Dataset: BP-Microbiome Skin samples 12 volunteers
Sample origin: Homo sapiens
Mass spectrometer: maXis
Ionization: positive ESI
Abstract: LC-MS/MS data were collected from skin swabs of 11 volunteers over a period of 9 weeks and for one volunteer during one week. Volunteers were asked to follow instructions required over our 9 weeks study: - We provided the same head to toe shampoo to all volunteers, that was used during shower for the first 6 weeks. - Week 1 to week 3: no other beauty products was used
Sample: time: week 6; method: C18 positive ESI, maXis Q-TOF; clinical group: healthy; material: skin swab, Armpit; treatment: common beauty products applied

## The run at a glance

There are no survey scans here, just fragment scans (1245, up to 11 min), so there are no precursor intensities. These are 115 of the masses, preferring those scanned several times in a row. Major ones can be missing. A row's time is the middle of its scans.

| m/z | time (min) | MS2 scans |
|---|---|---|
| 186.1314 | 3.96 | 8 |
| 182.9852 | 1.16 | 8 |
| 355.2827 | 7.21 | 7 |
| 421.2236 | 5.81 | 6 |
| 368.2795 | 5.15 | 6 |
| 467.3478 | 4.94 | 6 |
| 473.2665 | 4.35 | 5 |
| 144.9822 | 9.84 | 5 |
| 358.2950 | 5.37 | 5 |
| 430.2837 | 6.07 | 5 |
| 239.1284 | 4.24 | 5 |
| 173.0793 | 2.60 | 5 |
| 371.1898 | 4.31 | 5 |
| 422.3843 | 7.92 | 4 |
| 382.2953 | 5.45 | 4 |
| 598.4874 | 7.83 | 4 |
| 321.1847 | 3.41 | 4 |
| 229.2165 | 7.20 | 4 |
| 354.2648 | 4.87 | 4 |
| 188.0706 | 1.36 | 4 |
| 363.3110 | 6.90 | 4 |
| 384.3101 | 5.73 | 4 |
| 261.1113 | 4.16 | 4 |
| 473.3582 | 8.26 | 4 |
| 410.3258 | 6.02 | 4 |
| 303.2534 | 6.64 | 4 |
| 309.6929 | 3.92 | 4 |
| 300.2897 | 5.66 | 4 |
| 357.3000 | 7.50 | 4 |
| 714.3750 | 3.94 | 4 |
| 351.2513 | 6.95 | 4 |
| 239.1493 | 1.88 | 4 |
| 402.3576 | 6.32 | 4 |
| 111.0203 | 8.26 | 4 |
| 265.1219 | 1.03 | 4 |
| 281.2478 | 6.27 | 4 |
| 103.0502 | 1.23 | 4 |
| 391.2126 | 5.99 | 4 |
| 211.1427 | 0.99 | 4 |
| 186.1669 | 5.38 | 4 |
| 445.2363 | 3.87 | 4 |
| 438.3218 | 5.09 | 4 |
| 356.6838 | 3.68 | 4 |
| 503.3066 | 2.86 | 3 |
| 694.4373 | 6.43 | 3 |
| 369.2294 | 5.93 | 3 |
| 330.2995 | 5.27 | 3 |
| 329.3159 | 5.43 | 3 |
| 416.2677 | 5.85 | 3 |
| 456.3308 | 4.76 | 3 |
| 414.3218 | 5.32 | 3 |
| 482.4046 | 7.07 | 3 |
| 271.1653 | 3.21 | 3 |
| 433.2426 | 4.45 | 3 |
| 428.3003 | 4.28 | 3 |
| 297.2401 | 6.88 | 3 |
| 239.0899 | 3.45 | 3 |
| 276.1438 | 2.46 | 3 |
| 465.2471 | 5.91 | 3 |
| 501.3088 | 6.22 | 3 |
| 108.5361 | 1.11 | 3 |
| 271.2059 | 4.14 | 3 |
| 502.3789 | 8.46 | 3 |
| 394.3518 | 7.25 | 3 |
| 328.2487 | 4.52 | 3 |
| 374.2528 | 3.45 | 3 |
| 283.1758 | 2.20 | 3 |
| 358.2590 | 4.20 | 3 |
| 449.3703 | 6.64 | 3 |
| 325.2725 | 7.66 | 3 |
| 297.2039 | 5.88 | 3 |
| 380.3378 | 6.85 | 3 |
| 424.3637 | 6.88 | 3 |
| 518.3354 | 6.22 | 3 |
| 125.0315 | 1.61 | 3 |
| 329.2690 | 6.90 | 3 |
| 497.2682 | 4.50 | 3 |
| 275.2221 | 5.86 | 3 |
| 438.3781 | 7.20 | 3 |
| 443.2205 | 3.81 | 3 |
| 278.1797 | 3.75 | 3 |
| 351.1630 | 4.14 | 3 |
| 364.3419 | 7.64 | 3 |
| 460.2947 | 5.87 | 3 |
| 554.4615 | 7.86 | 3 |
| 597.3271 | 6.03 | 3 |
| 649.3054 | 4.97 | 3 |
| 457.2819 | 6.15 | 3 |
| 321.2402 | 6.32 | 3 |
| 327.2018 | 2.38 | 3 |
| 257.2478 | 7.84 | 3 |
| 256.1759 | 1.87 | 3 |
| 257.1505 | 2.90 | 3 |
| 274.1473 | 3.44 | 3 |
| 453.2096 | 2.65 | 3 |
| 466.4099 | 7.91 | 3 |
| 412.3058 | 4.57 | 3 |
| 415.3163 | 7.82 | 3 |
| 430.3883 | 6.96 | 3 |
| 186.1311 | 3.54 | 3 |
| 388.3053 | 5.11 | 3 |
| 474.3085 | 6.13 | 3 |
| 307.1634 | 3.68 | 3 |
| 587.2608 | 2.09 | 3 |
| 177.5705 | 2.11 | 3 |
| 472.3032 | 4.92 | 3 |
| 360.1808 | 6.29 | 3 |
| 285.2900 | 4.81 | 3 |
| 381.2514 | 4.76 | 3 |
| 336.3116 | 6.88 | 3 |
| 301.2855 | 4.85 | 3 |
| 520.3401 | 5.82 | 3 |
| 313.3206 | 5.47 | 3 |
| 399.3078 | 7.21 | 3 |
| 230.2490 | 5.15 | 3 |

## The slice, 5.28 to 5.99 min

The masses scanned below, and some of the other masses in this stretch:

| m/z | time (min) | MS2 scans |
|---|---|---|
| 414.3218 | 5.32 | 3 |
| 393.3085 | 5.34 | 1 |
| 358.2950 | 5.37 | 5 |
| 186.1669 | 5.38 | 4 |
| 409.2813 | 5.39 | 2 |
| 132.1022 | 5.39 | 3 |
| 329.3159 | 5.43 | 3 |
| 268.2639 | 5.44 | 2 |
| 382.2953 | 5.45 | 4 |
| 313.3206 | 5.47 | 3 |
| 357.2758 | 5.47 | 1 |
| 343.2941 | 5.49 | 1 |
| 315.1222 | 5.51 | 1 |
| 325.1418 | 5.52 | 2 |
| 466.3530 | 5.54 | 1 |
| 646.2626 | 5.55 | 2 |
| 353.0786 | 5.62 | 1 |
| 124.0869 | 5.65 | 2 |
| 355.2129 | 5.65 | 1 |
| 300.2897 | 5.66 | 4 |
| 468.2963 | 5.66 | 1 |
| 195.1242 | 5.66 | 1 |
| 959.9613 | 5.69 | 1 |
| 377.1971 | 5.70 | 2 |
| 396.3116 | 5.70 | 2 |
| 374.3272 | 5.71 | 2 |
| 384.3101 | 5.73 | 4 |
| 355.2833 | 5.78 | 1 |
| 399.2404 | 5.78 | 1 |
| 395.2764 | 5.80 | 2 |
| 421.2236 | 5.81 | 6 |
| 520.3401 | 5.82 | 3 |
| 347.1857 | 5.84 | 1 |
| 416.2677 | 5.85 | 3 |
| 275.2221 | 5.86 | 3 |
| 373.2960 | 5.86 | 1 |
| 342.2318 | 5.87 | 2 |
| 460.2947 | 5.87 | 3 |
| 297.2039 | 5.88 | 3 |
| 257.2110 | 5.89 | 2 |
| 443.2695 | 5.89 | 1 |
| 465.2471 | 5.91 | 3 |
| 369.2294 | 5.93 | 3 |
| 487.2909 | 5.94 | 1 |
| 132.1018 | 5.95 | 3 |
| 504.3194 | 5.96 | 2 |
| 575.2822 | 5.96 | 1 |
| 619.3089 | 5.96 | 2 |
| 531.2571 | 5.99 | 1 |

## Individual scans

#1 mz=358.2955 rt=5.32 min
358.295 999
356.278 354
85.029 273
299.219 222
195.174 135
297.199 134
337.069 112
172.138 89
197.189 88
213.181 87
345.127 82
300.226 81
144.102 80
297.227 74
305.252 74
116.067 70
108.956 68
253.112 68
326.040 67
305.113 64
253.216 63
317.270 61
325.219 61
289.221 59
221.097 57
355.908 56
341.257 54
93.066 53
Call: [M+H]+ of CAR 13:0, C20H39NO4 (rule-based lipid annotation).
Fragment ions: 85.029 = C4H5O2+; 144.102 = C7H14NO2+; 195.174 = C13H23O+ (C7H17NO3 lost); 197.189 = C13H25O+ (C7H15NO3 lost); 253.216 = C16H29O2+ (C4H11NO2 lost); 299.219 = C17H31O4+ (C3H9N lost); 317.270 = C18H37O4+ (C2H3N lost); 358.295 = C20H40NO4+ precursor

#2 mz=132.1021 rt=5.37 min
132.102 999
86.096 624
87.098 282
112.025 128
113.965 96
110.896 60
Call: Likely formula C6H13NO2 ([M+H]+, ion C6H14NO2+). Class: Carboxylic acids and derivatives.
Fragment ions: 86.096 = C5H12N+ (CH2O2 lost); 132.102 = C6H14NO2+ precursor
Ranked candidates for C6H13NO2 [M+H]+: Leucine, CC(C)CC(N)C(=O)O (0.26); Isoleucine, CCC(C)C(N)C(=O)O (0.03); other (0.71)

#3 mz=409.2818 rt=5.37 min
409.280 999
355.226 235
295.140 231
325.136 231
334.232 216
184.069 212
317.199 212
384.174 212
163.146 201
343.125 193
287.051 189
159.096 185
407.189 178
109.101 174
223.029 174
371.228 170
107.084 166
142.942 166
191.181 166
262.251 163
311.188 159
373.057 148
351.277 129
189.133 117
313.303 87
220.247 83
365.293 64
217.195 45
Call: Best ion formula, uncertain: C21H42KN2O3+. This ion alone may not settle the call.

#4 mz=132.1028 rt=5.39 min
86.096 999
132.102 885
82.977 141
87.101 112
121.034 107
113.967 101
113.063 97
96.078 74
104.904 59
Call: Likely formula C6H13NO2 ([M+H]+, ion C6H14NO2+). Class: Carboxylic acids and derivatives. This scan alone may not settle the call.
Fragment ions: 86.096 = C5H12N+ (CH2O2 lost); 132.102 = C6H14NO2+ precursor
Ranked candidates for C6H13NO2 [M+H]+: Leucine, CC(C)CC(N)C(=O)O (0.23); Isoleucine, CCC(C)C(N)C(=O)O (0.03); other (0.74)

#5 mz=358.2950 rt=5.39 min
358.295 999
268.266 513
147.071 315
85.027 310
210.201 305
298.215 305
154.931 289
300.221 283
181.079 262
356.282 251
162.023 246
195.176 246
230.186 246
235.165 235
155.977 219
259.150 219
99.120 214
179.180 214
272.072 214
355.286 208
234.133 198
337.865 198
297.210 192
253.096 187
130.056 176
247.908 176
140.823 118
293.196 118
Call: Best ion formula, uncertain: C20H40NO4+. This scan alone may not settle the call. Much of the strong signal is not assigned to this ion.

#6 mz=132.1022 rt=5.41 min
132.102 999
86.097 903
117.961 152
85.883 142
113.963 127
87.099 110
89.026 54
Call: Likely formula C6H13NO2 ([M+H]+, ion C6H14NO2+). Class: Carboxylic acids and derivatives. This scan alone may not settle the call.
Fragment ions: 86.097 = C5H12N+ (CH2O2 lost); 132.102 = C6H14NO2+ precursor
Ranked candidates for C6H13NO2 [M+H]+: Leucine, CC(C)CC(N)C(=O)O (0.23); Isoleucine, CCC(C)C(N)C(=O)O (0.03); other (0.74)

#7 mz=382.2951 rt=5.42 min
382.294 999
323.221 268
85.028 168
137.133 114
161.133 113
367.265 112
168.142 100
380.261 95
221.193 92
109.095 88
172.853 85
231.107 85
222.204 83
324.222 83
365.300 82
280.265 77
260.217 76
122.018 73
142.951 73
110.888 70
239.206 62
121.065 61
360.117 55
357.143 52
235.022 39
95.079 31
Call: Best ion formula, uncertain: C22H40NO4+.

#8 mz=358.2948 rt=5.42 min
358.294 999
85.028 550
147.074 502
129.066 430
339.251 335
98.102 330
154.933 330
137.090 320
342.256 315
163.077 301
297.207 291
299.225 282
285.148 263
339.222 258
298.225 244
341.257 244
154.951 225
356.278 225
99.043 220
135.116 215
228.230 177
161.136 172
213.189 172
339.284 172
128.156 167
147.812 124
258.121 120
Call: Best ion formula, uncertain: C20H40NO4+. This scan alone may not settle the call. Much of the strong signal is not assigned to this ion.

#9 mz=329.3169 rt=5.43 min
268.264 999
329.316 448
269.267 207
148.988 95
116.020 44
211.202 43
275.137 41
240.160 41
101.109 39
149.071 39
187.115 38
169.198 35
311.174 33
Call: Likely formula C19H40N2O2 ([M+H]+, ion C19H41N2O2+). This scan alone may not settle the call.
Fragment ions: 268.264 = C17H34NO+ (C2H7NO lost); 329.316 = C19H41N2O2+ precursor
Ranked candidates for C19H40N2O2 [M+H]+: N,N-dimethyl-3-(tetradecanoylamino)propan-1-amine oxide, CCCCCCCCCCCCCC(=O)NCCC[N+](C)(C)[O-] (0.27); other (0.73)

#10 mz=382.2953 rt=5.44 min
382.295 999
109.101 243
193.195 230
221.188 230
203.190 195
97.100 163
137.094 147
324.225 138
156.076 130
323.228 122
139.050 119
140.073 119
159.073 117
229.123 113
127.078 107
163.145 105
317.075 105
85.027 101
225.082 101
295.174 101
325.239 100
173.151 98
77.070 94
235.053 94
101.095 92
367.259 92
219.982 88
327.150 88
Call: Best ion formula, uncertain: C22H40NO4+.

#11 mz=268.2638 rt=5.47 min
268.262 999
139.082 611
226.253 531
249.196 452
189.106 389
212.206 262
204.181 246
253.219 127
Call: Best ion formula, uncertain: C17H34NO+. This scan alone may not settle the call.

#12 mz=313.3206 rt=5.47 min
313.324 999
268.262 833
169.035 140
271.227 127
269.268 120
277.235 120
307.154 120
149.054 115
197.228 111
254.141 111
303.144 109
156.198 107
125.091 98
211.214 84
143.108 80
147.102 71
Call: Best ion formula, uncertain: C19H41N2O+. This scan alone may not settle the call.

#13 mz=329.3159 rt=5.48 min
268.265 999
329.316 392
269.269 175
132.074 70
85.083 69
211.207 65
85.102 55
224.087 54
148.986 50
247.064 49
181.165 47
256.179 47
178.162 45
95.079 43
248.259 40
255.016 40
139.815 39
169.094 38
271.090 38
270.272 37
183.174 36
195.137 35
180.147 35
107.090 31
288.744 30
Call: Likely formula C19H40N2O2 ([M+H]+, ion C19H41N2O2+). This scan alone may not settle the call.
Fragment ions: 85.102 = C6H13+; 211.207 = C14H27O+ (C5H14N2O lost); 268.265 = C17H34NO+ (C2H7NO lost); 329.316 = C19H41N2O2+ precursor
Ranked candidates for C19H40N2O2 [M+H]+: N,N-dimethyl-3-(tetradecanoylamino)propan-1-amine oxide, CCCCCCCCCCCCCC(=O)NCCC[N+](C)(C)[O-] (0.27); other (0.73)

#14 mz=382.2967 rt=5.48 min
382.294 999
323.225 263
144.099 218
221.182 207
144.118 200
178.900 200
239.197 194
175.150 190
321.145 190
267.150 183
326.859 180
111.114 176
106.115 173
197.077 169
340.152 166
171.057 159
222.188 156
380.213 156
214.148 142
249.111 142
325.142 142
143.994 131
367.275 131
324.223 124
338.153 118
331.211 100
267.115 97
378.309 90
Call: Best ion formula, uncertain: C22H40NO4+. This scan alone may not settle the call. Much of the strong signal is not assigned to this ion.

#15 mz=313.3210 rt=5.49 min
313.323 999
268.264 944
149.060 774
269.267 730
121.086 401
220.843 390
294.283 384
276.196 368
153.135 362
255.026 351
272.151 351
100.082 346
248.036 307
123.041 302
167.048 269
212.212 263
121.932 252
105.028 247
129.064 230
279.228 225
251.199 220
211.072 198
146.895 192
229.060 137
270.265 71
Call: Best ion formula, uncertain: C19H41N2O+. This scan alone may not settle the call. Much of the strong signal is not assigned to this ion.

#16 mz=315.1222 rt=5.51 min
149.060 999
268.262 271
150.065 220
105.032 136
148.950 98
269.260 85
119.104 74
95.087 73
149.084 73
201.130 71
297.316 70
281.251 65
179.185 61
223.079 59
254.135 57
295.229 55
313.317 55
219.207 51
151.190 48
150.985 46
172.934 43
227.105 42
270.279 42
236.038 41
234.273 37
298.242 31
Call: Tentatively Diethylene glycol dibenzoate, O=C(OCCOCCOC(=O)c1ccccc1)c1ccccc1 or a related isomer (C18H18O5, [M+H]+).
Fragment ions: 105.032 = C7H5O+; 149.060 = C9H9O2+ (C9H10O3 lost); 227.105 = C15H15O2+ (C3H4O3 lost)
Ranked candidates for C18H18O5 [M+H]+: Diethylene glycol dibenzoate, O=C(OCCOCCOC(=O)c1ccccc1)c1ccccc1 (0.43); other (0.57)

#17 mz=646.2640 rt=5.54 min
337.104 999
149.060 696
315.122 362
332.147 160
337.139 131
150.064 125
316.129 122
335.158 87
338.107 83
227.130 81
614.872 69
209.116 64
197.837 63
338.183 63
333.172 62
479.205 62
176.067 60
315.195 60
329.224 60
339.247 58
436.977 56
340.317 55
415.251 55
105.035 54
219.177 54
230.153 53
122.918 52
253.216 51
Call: Elutes with scan 16, and the two masses fit one molecule, C18H18O5, as [M+H]+ there and [2M+NH4]+ here. That would make the ion C36H40NO10+.
Fragment ions: 105.035 = C7H5O+; 149.060 = C9H9O2+; 209.116 = C12H17O3+; 230.153 = C15H20NO+; 253.216 = C16H29O2+; 315.122 = C18H19O5+; 315.195 = C20H27O3+; 329.224 = C25H29+; 332.147 = C18H22NO5+; 337.104 = C20H17O5+; 338.183 = C14H28NO8+; 479.205 = C28H31O7+ (C8H9NO3 lost)

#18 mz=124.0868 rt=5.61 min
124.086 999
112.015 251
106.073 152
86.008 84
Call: Best ion formula, uncertain: C6H10N3+. This scan alone may not settle the call.

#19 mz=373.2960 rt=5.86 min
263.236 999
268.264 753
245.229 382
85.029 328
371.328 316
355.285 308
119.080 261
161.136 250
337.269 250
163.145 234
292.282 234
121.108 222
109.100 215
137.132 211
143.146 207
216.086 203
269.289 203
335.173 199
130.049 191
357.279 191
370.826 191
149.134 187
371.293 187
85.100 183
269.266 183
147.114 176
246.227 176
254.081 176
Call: Ion formula C21H41O5+; adduct and structure open. This scan alone may not settle the call. Much of the strong signal is not assigned to this ion.

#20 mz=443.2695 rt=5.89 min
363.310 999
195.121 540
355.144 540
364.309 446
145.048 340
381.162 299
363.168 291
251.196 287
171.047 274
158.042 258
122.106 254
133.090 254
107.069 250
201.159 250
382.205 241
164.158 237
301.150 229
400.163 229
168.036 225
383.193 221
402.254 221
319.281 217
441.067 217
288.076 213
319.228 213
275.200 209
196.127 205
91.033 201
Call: Mass differences fit SO3 to 363.310. Low-mass fragments fit 107.069 C4H11O3+. No formula scored well. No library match.

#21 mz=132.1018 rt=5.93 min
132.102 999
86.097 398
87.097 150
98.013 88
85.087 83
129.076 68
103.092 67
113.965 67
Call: Likely formula C6H13NO2 ([M+H]+, ion C6H14NO2+). Class: Carboxylic acids and derivatives.
Fragment ions: 86.097 = C5H12N+ (CH2O2 lost); 132.102 = C6H14NO2+ precursor
Ranked candidates for C6H13NO2 [M+H]+: Leucine, CC(C)CC(N)C(=O)O (0.29); Isoleucine, CCC(C)C(N)C(=O)O (0.07); other (0.64)

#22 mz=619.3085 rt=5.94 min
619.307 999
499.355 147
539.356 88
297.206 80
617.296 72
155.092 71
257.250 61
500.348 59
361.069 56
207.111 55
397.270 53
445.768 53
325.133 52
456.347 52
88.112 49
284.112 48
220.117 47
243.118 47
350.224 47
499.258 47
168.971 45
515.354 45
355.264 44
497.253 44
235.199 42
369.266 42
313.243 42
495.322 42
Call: Low-mass fragments fit 88.112 C5H14N+. No formula scored well. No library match.

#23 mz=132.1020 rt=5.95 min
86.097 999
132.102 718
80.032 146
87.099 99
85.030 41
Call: Likely formula C6H13NO2 ([M+H]+, ion C6H14NO2+). Class: Carboxylic acids and derivatives.
Fragment ions: 86.097 = C5H12N+ (CH2O2 lost); 132.102 = C6H14NO2+ precursor
Ranked candidates for C6H13NO2 [M+H]+: Leucine, CC(C)CC(N)C(=O)O (0.26); Isoleucine, CCC(C)C(N)C(=O)O (0.05); other (0.69)

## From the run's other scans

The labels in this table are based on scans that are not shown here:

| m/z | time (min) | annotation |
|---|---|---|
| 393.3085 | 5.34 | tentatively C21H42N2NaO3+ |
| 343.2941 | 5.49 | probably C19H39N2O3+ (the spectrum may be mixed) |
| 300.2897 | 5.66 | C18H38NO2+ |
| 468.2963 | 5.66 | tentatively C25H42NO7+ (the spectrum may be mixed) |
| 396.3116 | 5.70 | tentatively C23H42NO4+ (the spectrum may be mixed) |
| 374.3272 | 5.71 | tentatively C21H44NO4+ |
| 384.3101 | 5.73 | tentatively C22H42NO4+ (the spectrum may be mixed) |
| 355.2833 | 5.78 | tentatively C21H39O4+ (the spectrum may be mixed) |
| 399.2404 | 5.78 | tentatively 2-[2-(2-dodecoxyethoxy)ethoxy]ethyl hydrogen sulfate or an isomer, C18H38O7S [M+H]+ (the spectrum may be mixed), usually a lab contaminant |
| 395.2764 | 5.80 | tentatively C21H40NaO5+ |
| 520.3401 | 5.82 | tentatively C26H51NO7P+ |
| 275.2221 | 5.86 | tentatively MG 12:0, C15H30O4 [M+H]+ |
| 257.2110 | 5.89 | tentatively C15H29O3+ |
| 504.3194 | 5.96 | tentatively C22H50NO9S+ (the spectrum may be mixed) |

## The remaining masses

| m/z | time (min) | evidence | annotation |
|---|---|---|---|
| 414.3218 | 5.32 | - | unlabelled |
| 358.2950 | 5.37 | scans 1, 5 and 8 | CAR 13:0, C20H39NO4 [M+H]+ |
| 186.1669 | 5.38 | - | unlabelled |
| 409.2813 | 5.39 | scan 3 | tentatively C21H42KN2O3+ |
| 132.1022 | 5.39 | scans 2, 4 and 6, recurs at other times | probably C6H13NO2 [M+H]+ (perhaps background, or a peak's tail) |
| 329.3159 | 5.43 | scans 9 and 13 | probably C19H40N2O2 [M+H]+ |
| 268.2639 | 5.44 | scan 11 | tentatively C17H34NO+ |
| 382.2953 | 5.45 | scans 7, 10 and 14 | tentatively C22H40NO4+ |
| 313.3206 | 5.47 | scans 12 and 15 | tentatively C19H41N2O+ |
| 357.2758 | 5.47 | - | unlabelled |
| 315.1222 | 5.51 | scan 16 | tentatively Diethylene glycol dibenzoate or an isomer, C18H18O5 [M+H]+, usually a lab contaminant |
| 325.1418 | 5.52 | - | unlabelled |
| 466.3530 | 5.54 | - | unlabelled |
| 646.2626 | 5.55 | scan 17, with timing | probably [2M+NH4]+ of the molecule that gives 315.1222 (tentatively Diethylene glycol dibenzoate or an isomer), usually a lab contaminant |
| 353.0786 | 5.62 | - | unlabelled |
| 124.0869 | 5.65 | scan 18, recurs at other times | tentatively C6H10N3+ (perhaps background, or a peak's tail) |
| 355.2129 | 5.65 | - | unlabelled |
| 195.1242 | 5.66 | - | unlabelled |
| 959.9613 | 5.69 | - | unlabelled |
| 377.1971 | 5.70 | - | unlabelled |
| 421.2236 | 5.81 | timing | probably [M+Na]+ of the molecule that gives 399.2404 (C18H38O7S), usually a lab contaminant |
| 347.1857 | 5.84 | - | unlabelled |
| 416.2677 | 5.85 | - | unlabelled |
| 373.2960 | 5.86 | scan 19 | probably C21H41O5+ (the spectrum may be mixed) |
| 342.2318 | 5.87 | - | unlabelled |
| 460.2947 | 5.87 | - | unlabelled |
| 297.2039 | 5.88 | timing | probably [M+Na]+ of the molecule that gives 275.2221 (tentatively MG 12:0) |
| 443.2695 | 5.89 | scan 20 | unlabelled |
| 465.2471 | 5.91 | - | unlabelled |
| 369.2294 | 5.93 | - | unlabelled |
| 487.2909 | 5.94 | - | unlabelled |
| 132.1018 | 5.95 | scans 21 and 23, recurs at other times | probably C6H13NO2 [M+H]+ (perhaps background, or a peak's tail) |
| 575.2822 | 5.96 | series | probably a PEG-type polymer or detergent, in a series 44.026 Da apart in neutral mass |
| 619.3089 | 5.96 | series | probably a PEG-type polymer or detergent, in a series 44.026 Da apart in neutral mass |
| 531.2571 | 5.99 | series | probably a PEG-type polymer or detergent, in a series 44.026 Da apart in neutral mass |

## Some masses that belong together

- At 5.51 min, 2 masses probably come from one molecule, tentatively Diethylene glycol dibenzoate or an isomer (C18H18O5), usually a lab contaminant: 315.1222 [M+H]+ and 646.2626 [2M+NH4]+.
- At 5.78 min, 2 masses probably come from one molecule, tentatively 2-[2-(2-dodecoxyethoxy)ethoxy]ethyl hydrogen sulfate or an isomer (C18H38O7S), usually a lab contaminant: 399.2404 [M+H]+ and 421.2236 [M+Na]+.
- At 5.86 min, 2 masses probably come from one molecule, tentatively MG 12:0 (C15H30O4): 275.2221 [M+H]+ and 297.2039 [M+Na]+.